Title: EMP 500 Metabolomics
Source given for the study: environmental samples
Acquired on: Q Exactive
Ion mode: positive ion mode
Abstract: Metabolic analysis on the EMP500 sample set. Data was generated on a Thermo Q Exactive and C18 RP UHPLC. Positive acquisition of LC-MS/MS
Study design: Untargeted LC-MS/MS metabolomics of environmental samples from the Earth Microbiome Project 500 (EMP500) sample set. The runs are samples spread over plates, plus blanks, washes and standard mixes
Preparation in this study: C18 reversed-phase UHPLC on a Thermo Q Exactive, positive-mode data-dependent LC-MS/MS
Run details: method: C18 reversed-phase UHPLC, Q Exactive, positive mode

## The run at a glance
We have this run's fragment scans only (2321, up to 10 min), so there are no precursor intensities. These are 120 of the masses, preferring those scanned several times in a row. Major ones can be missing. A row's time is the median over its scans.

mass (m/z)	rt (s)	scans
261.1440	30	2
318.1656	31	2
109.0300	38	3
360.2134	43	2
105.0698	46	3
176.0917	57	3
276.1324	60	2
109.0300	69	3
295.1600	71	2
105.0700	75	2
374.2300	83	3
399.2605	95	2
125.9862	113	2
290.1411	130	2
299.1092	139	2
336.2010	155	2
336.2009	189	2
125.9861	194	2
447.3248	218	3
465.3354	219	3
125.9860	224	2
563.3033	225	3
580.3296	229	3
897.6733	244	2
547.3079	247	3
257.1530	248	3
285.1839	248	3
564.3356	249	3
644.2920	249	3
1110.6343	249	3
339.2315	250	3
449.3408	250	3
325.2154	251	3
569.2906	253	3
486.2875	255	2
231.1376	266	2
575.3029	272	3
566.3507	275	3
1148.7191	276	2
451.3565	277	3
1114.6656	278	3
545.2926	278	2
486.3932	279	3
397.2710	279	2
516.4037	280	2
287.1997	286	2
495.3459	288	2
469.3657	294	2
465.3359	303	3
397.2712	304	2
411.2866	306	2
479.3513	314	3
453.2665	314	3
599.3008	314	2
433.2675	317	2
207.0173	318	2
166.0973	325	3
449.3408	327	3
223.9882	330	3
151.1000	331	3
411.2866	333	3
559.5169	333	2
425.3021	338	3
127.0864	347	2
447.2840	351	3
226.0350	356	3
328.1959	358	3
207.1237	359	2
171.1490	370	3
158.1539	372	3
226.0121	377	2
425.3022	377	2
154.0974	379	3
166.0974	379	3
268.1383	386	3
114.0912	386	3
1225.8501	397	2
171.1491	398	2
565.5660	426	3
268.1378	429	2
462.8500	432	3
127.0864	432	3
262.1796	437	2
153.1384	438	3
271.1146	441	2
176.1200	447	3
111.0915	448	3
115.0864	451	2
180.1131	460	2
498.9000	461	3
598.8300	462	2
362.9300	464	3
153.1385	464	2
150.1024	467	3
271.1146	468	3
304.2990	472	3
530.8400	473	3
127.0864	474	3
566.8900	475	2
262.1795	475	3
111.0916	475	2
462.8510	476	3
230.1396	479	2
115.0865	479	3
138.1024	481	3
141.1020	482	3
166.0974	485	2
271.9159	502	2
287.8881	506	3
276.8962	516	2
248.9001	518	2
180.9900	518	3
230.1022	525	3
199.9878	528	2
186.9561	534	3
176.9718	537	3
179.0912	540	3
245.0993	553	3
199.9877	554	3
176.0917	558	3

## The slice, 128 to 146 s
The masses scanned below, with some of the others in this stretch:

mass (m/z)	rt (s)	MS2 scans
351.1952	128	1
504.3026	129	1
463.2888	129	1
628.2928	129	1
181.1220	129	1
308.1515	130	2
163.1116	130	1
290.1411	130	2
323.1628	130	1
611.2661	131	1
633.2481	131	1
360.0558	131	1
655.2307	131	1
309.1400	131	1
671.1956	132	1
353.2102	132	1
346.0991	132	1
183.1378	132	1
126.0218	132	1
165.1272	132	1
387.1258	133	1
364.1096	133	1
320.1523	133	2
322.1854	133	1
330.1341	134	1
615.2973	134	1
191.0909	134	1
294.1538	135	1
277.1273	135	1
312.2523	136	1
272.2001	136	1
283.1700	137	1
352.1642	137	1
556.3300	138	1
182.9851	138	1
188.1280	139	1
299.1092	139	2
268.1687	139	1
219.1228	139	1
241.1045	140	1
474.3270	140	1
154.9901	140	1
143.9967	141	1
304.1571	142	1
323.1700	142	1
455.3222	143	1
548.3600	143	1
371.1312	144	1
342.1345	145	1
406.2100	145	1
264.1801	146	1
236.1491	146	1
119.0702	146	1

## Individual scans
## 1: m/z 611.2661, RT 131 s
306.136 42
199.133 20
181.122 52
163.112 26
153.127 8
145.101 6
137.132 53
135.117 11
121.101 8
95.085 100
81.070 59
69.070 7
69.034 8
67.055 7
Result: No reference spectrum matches. Tentative formulas, best first: C25H43N2O15+ 0.38. Fragments with one fitting formula: 163.112 C11H15O+, 153.127 C10H17O+, 145.101 C11H13+, 137.132 C10H17+, 135.117 C10H15+, 121.101 C9H13+, 95.085 C7H11+, 81.070 C6H9+, 69.070 C5H9+, 69.034 C4H5O+, 67.055 C5H7+.

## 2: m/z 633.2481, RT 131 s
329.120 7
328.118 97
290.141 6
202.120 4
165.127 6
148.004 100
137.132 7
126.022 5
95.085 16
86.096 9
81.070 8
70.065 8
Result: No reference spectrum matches. No formula scored well. Fragments with one fitting formula: 165.127 C11H17O+, 137.132 C10H17+, 95.085 C7H11+, 86.096 C5H12N+, 81.070 C6H9+, 70.065 C4H8N+.

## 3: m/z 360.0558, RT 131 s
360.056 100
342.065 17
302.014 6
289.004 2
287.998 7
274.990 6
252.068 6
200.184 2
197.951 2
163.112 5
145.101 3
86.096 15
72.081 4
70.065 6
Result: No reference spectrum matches. No formula scored well. Fragments with one fitting formula: 145.101 C11H13+, 86.096 C5H12N+, 72.081 C4H10N+, 70.065 C4H8N+. Possible markers: 86.096 (leucine or isoleucine immonium), 70.065 (proline immonium).

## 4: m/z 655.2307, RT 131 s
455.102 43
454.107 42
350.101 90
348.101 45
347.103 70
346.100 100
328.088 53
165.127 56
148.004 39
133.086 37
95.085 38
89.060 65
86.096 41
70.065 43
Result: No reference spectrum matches. No formula scored well. Fragments with one fitting formula: 165.127 C11H17O+, 95.085 C7H11+, 89.060 C4H9O2+, 86.096 C5H12N+, 70.065 C4H8N+. Possible markers: 89.060 (polyethylene glycol unit), 86.096 (leucine or isoleucine immonium), 70.065 (proline immonium).

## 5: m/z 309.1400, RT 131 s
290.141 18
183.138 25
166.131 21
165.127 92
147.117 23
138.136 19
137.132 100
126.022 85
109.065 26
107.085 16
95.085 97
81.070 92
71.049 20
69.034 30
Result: Tentative composition C13H22N2NaO5+. This ion alone may not settle the call.
Peaks:
- 69.034 C4H5O+
- 71.049 C4H7O+
- 81.070 C6H9+
- 95.085 C7H11+
- 107.085 C8H11+
- 109.065 C7H9O+
- 137.132 C10H17+
- 147.117 C11H15+
- 165.127 C11H17O+
- 183.138 C11H19O2+

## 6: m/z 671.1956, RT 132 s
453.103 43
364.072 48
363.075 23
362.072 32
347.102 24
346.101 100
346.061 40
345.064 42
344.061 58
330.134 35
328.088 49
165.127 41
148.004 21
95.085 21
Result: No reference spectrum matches. No formula scored well. Fragments with one fitting formula: 165.127 C11H17O+, 95.085 C7H11+.

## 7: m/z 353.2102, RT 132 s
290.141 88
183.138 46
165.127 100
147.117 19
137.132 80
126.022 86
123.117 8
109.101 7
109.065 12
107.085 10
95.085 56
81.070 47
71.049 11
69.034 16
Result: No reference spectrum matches. No formula scored well. Fragments with one fitting formula: 165.127 C11H17O+, 147.117 C11H15+, 137.132 C10H17+, 123.117 C9H15+, 109.101 C8H13+, 109.065 C7H9O+, 107.085 C8H11+, 95.085 C7H11+, 81.070 C6H9+, 71.049 C4H7O+, 69.034 C4H5O+.

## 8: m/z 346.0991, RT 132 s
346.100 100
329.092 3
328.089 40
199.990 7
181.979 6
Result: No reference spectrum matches. No formula scored well. Neutral losses: H2O to 328.089.

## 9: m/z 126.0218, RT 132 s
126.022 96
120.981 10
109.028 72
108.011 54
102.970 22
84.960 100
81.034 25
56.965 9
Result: The ion is C2H8NO3S+. Some main peaks are unassigned, so the spectrum may be mixed.

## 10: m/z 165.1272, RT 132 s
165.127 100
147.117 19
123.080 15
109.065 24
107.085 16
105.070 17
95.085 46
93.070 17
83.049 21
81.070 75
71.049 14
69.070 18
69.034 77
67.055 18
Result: The ion is C11H17O+.
Peaks:
- 67.055 C5H7+ (C6H10O lost)
- 69.034 C4H5O+ (C7H12 lost)
- 69.070 C5H9+ (C6H8O lost)
- 71.049 C4H7O+ (C7H10 lost)
- 81.070 C6H9+ (C5H8O lost)
- 83.049 C5H7O+ (C6H10 lost)
- 93.070 C7H9+ (C4H8O lost)
- 95.085 C7H11+ (C4H6O lost)
- 105.070 C8H9+ (C3H8O lost)
- 107.085 C8H11+ (C3H6O lost)
- 109.065 C7H9O+ (C4H8 lost)
- 123.080 C8H11O+ (C3H6 lost)
- 147.117 C11H15+ (H2O lost)
- 165.127 precursor

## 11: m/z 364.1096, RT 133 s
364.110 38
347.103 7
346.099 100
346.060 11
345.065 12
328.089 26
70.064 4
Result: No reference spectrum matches. No formula scored well. Neutral losses: H2O to 346.099, 2 H2O to 328.089.

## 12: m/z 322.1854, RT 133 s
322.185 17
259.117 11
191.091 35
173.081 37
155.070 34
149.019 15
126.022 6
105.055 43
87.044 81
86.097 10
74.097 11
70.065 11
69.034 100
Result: Likely formula C14H24O7 ([M+NH4]+, ion C14H28NO7+).
Peaks:
- 69.034 C4H5O+
- 87.044 C4H7O2+
- 105.055 C4H9O3+
- 155.070 C8H11O3+
- 173.081 C8H13O4+
- 191.091 C8H15O5+
- 259.117 C12H19O6+
- 322.185 precursor
Possible structures for C14H24O7 [M+NH4]+ (probability):
- 0.24 CCOC(=O)CC(C)OC(=O)CC(C)OC(=O)CC(C)O
- 0.76 other

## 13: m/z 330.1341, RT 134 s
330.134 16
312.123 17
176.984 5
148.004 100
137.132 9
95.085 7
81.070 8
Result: Likely formula C13H25NO5S ([M+Na]+, ion C13H25NNaO5S+).
Peaks:
- 81.070 C6H9+
- 95.085 C7H11+
- 137.132 C10H17+
- 312.123 C13H23NNaO4S+ (H2O lost)
- 330.134 precursor

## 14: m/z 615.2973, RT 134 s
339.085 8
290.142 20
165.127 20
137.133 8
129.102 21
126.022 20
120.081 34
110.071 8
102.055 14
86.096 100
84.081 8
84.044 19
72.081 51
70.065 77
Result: Tentative composition C26H51N2O10S2+. This ion alone may not settle the call.
Peaks:
- 70.065 C4H8N+
- 72.081 C4H10N+
- 84.044 C4H6NO+
- 84.081 C5H10N+
- 86.096 C5H12N+
- 102.055 C4H8NO2+
- 120.081 C8H10N+
- 126.022 C2H8NO3S+
- 129.102 C6H13N2O+
- 137.133 C10H17+
- 165.127 C11H17O+
- 290.142 C13H24NO4S+
- 339.085 C11H19N2O8S+

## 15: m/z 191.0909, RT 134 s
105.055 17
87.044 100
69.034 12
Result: Likely formula C8H14O5 ([M+H]+, ion C8H15O5+).
Peaks:
- 69.034 C4H5O+
- 87.044 C4H7O2+
- 105.055 C4H9O3+ (C4H6O2 lost)
Possible structures for C8H14O5 [M+H]+ (probability):
- 0.14 CC(O)CC(=O)OC(C)CC(=O)O
- 0.86 other

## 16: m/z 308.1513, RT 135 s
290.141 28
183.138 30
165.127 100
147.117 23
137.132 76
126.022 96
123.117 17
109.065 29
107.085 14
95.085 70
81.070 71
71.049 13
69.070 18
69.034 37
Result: Comes out with scan 13, and together they fit one molecule, C13H25NO5S, as [M+Na]+ there and [M+H]+ here. Tentatively the lipid FA 11:1;O amide of taurine (C13H25NO5S, [M+H]+).
Peaks:
- 69.034 C4H5O+
- 69.070 C5H9+
- 71.049 C4H7O+
- 81.070 C6H9+
- 95.085 C7H11+
- 107.085 C8H11+
- 109.065 C7H9O+
- 123.117 C9H15+
- 126.022 C2H8NO3S+
- 137.132 C10H17+
- 147.117 C11H15+
- 165.127 C11H17O+
- 183.138 C11H19O2+
- 290.141 C13H24NO4S+ (H2O lost)

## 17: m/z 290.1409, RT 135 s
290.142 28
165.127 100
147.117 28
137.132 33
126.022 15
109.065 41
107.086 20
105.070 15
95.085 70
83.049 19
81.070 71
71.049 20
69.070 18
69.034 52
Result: Appears at about the same time as scan 16, and together they fit one molecule, C13H25NO5S, as [M+H]+ there and [M+H-H2O]+ here. The ion is then C13H24NO4S+.
Peaks:
- 69.034 C4H5O+
- 69.070 C5H9+
- 71.049 C4H7O+
- 81.070 C6H9+
- 83.049 C5H7O+
- 95.085 C7H11+
- 105.070 C8H9+
- 107.086 C8H11+
- 109.065 C7H9O+
- 126.022 C2H8NO3S+
- 137.132 C10H17+
- 147.117 C11H15+
- 165.127 C11H17O+
- 290.142 precursor

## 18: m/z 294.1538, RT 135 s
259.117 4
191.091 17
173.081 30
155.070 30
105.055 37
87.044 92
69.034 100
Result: Likely 3R-[3R-(3R-Hydroxybutyryloxy)-butyryloxy)buteric acid, CC(O)CC(=O)OC(C)CC(=O)OC(C)CC(=O)O (C12H20O7, [M+NH4]+).
Peaks:
- 69.034 C4H5O+
- 87.044 C4H7O2+
- 105.055 C4H9O3+
- 155.070 C8H11O3+
- 173.081 C8H13O4+
- 191.091 C8H15O5+
- 259.117 C12H19O6+ (H2O + NH3 lost)
Possible structures for C12H20O7 [M+NH4]+ (probability):
- 0.71 3R-[3R-(3R-Hydroxybutyryloxy)-butyryloxy)buteric acid, CC(O)CC(=O)OC(C)CC(=O)OC(C)CC(=O)O
- 0.04 2-[3-(4-hydroxybutanoyloxy)butanoyloxy]butanoic acid, CCC(OC(=O)CC(C)OC(=O)CCCO)C(=O)O
- 0.25 other

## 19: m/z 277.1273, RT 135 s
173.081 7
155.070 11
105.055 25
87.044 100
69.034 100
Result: Elutes with scan 18, and the two masses fit one molecule, C12H20O7, as [M+NH4]+ there and [M+H]+ here. Likely 3R-[3R-(3R-Hydroxybutyryloxy)-butyryloxy)buteric acid, CC(O)CC(=O)OC(C)CC(=O)OC(C)CC(=O)O (C12H20O7, [M+H]+). Likely class: Carboxylic acids and derivatives.
Peaks:
- 69.034 C4H5O+
- 87.044 C4H7O2+
- 105.055 C4H9O3+
- 155.070 C8H11O3+
- 173.081 C8H13O4+
Possible structures for C12H20O7 [M+H]+ (probability):
- 0.76 3R-[3R-(3R-Hydroxybutyryloxy)-butyryloxy)buteric acid, CC(O)CC(=O)OC(C)CC(=O)OC(C)CC(=O)O
- 0.24 other

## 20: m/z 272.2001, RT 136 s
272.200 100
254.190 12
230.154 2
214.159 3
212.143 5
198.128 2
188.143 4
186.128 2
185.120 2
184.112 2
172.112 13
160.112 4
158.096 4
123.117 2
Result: Likely formula C18H25NO ([M+H]+, ion C18H26NO+).
Peaks:
- 123.117 C9H15+
- 158.096 C11H12N+
- 160.112 C11H14N+
- 172.112 C12H14N+
- 184.112 C13H14N+ (C5H12O lost)
- 185.120 C13H15N+•
- 186.128 C13H16N+ (C5H10O lost)
- 188.143 C13H18N+ (C5H8O lost)
- 198.128 C14H16N+ (C4H10O lost)
- 212.143 C15H18N+ (C3H8O lost)
- 214.159 C15H20N+ (C3H6O lost)
- 230.154 C15H20NO+ (C3H6 lost)
- 254.190 C18H24N+ (H2O lost)
- 272.200 precursor

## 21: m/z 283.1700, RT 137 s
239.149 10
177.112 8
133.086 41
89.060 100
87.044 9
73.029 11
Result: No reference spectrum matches. No formula scored well. Fragments with one fitting formula: 133.086 C6H13O3+, 89.060 C4H9O2+, 87.044 C4H7O2+, 73.029 C3H5O2+. Possible markers: 133.086 (polyethylene glycol unit), 89.060 (polyethylene glycol unit).

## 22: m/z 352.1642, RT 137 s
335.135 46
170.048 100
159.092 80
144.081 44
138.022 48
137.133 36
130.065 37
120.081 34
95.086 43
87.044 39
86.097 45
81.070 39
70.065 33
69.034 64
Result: [M+H]+ of C20H21N3O3; a weak lead is Trp-Phe, NC(Cc1c[nH]c2ccccc12)C(=O)NC(Cc1ccccc1)C(=O)O or something close to it.
Peaks:
- 69.034 C4H5O+
- 70.065 C4H8N+
- 81.070 C6H9+
- 86.097 C5H12N+
- 87.044 C4H7O2+
- 95.086 C7H11+
- 120.081 C8H10N+
- 130.065 C9H8N+
- 137.133 C10H17+
- 144.081 C10H10N+
- 159.092 C10H11N2+
- 170.048 C10H6N2O+•
Possible structures for C20H21N3O3 [M+H]+ (probability):
- 0.14 Trp-Phe, NC(Cc1c[nH]c2ccccc12)C(=O)NC(Cc1ccccc1)C(=O)O
- 0.04 H-phe-trp-oh, NC(Cc1ccccc1)C(=O)NC(Cc1c[nH]c2ccccc12)C(=O)O
- 0.82 other

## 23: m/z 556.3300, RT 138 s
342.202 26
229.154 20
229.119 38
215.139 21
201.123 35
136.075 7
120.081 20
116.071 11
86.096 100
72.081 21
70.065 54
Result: Tentative composition C26H46N5O8+.
Peaks:
- 70.065 C4H8N+
- 72.081 C4H10N+
- 86.096 C5H12N+
- 116.071 C5H10NO2+
- 120.081 C8H10N+
- 136.075 C8H10NO+
- 201.123 C9H17N2O3+
- 215.139 C10H19N2O3+
- 229.119 C10H17N2O4+
- 229.154 C11H21N2O3+
- 342.202 C16H28N3O5+

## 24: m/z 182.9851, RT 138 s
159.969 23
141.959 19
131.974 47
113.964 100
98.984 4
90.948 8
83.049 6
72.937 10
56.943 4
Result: Likely inorganic or metal-containing ion.

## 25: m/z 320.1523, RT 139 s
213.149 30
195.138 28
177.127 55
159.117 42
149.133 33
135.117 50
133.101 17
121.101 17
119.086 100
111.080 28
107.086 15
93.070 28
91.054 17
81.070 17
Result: Tentative composition C14H26NO5S+. This scan alone may not settle the call.
Peaks:
- 81.070 C6H9+
- 91.054 C7H7+
- 93.070 C7H9+
- 107.086 C8H11+
- 111.080 C7H11O+
- 119.086 C9H11+
- 121.101 C9H13+
- 133.101 C10H13+
- 135.117 C10H15+
- 149.133 C11H17+
- 159.117 C12H15+
- 177.127 C12H17O+
- 195.138 C12H19O2+
- 213.149 C12H21O3+

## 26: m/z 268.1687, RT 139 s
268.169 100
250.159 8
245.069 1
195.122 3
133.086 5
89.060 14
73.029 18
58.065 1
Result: The ion is C18H22NO+. This scan alone may not settle the call.

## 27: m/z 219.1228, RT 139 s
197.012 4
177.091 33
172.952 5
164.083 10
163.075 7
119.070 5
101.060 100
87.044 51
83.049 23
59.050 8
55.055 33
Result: Tentative composition C10H19O5+.
Peaks:
- 55.055 C4H7+
- 59.050 C3H7O+
- 83.049 C5H7O+
- 87.044 C4H7O2+
- 101.060 C5H9O2+
- 119.070 C5H11O3+

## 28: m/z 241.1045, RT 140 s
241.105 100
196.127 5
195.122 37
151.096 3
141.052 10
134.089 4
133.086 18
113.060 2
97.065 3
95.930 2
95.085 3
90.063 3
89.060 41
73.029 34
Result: Tentative composition C10H18NaO5+. This ion alone may not settle the call.
Peaks:
- 73.029 C3H5O2+
- 89.060 C4H9O2+
- 95.085 C7H11+
- 97.065 C6H9O+
- 113.060 C6H9O2+
- 133.086 C6H13O3+
- 141.052 C5H10NaO3+
- 151.096 C6H15O4+ (C4H3NaO lost)
- 241.105 precursor

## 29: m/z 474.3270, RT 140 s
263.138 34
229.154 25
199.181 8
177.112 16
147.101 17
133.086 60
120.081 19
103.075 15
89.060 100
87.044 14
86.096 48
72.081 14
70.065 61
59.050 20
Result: The ion is C21H48NO10+. Likely class: Organooxygen compounds. This scan alone may not settle the call.
Peaks:
- 59.050 C3H7O+
- 87.044 C4H7O2+
- 89.060 C4H9O2+
- 103.075 C5H11O2+
- 133.086 C6H13O3+
- 147.101 C7H15O3+
- 177.112 C8H17O4+

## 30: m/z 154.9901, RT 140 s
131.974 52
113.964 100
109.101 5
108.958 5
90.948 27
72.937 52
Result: Likely inorganic or metal-containing ion.

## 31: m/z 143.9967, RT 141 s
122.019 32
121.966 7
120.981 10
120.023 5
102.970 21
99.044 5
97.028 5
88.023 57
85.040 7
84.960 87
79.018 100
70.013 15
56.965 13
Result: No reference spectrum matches. No formula scored well. Fragments with one fitting formula: 79.018 C5H3O+.

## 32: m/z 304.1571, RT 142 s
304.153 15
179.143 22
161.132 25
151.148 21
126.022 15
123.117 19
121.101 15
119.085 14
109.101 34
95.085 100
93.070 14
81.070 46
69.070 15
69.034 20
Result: Likely formula C14H25NO4S ([M+H]+, ion C14H26NO4S+).
Peaks:
- 69.034 C4H5O+
- 69.070 C5H9+
- 81.070 C6H9+
- 93.070 C7H9+
- 95.085 C7H11+
- 109.101 C8H13+
- 119.085 C9H11+
- 121.101 C9H13+
- 123.117 C9H15+
- 126.022 C2H8NO3S+
- 151.148 C11H19+
- 161.132 C12H17+
- 179.143 C12H19O+

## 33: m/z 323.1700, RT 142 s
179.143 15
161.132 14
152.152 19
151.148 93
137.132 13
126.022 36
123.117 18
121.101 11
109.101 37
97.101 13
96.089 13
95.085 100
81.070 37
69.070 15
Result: Tentative composition C14H27O8+.
Peaks:
- 69.070 C5H9+
- 81.070 C6H9+
- 95.085 C7H11+
- 97.101 C7H13+
- 109.101 C8H13+
- 121.101 C9H13+
- 123.117 C9H15+
- 137.132 C10H17+
- 151.148 C11H19+
- 161.132 C12H17+
- 179.143 C12H19O+

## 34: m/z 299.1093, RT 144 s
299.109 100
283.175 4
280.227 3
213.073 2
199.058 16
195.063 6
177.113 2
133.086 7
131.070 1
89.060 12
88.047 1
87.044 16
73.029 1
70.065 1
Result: Appears at about the same time as scan 18, and the two masses fit one molecule, C12H20O7, as [M+NH4]+ there and [M+Na]+ here. So this ion is probably C12H20NaO7+.
Peaks:
- 73.029 C3H5O2+
- 87.044 C4H7O2+
- 89.060 C4H9O2+
- 131.070 C6H11O3+
- 133.086 C6H13O3+
- 177.113 C8H17O4+
- 195.063 C8H12NaO4+
- 199.058 C7H12NaO5+
- 213.073 C8H14NaO5+ (C4H6O2 lost)
- 299.109 precursor

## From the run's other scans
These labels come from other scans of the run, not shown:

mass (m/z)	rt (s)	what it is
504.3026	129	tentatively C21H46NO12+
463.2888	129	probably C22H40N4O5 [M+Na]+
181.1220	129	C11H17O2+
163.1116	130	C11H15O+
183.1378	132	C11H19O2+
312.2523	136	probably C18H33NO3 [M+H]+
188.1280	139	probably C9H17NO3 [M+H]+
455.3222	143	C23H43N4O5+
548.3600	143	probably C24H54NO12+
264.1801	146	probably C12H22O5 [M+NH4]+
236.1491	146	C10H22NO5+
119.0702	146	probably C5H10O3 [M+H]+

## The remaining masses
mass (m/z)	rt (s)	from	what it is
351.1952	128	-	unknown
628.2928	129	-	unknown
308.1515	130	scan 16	tentatively FA 11:1;O amide of taurine, C13H25NO5S [M+H]+
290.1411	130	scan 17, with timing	probably [M+H-H2O]+ of the molecule that gives 308.1515 (tentatively FA 11:1;O amide of taurine)
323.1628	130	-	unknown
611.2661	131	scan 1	unknown
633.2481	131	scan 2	unknown
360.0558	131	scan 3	unknown
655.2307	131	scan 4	unknown
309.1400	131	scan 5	tentatively C13H22N2NaO5+
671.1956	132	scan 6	unknown
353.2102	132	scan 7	unknown
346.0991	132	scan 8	unknown
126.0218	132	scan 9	probably C2H8NO3S+ (the spectrum may be mixed)
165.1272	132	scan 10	C11H17O+
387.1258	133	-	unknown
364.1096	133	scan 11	unknown
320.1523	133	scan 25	tentatively C14H26NO5S+
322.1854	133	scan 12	probably C14H24O7 [M+NH4]+
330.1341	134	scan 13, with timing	probably [M+Na]+ of the molecule that gives 308.1515 (tentatively FA 11:1;O amide of taurine)
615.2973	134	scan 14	tentatively C26H51N2O10S2+
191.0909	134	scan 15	probably C8H14O5 [M+H]+
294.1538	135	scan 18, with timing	probably [M+NH4]+ of the molecule that gives 277.1273 (C12H20O7)
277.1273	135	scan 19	likely 3R-[3R-(3R-Hydroxybutyryloxy)-butyryloxy)buteric acid, C12H20O7 [M+H]+
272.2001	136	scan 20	probably C18H25NO [M+H]+
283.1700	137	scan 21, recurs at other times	unknown (perhaps background, or a peak's tail)
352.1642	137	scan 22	tentatively Trp-Phe or an isomer, C20H21N3O3 [M+H]+
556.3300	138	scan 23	tentatively C26H46N5O8+
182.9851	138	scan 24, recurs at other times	probably an inorganic or metal-containing ion (perhaps background, or a peak's tail)
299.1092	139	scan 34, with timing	probably [M+Na]+ of the molecule that gives 277.1273 (C12H20O7)
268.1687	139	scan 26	probably C18H22NO+
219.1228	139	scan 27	tentatively C10H19O5+
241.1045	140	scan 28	tentatively C10H18NaO5+
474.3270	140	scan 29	probably C21H48NO10+
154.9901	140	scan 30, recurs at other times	probably an inorganic or metal-containing ion (perhaps background, or a peak's tail)
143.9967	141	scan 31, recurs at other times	unknown (perhaps background, or a peak's tail)
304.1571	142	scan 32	probably C14H25NO4S [M+H]+
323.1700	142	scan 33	tentatively C14H27O8+
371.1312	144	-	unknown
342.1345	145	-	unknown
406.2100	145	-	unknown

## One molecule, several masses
- At 130 s, 3 masses probably come from one molecule, tentatively FA 11:1;O amide of taurine (C13H25NO5S): 308.1515 [M+H]+, 330.1341 [M+Na]+ and 290.1411 [M+H-H2O]+.
- At 135 s, 3 masses probably come from one molecule, likely 3R-[3R-(3R-Hydroxybutyryloxy)-butyryloxy)buteric acid (C12H20O7): 277.1273 [M+H]+, 299.1092 [M+Na]+ and 294.1538 [M+NH4]+.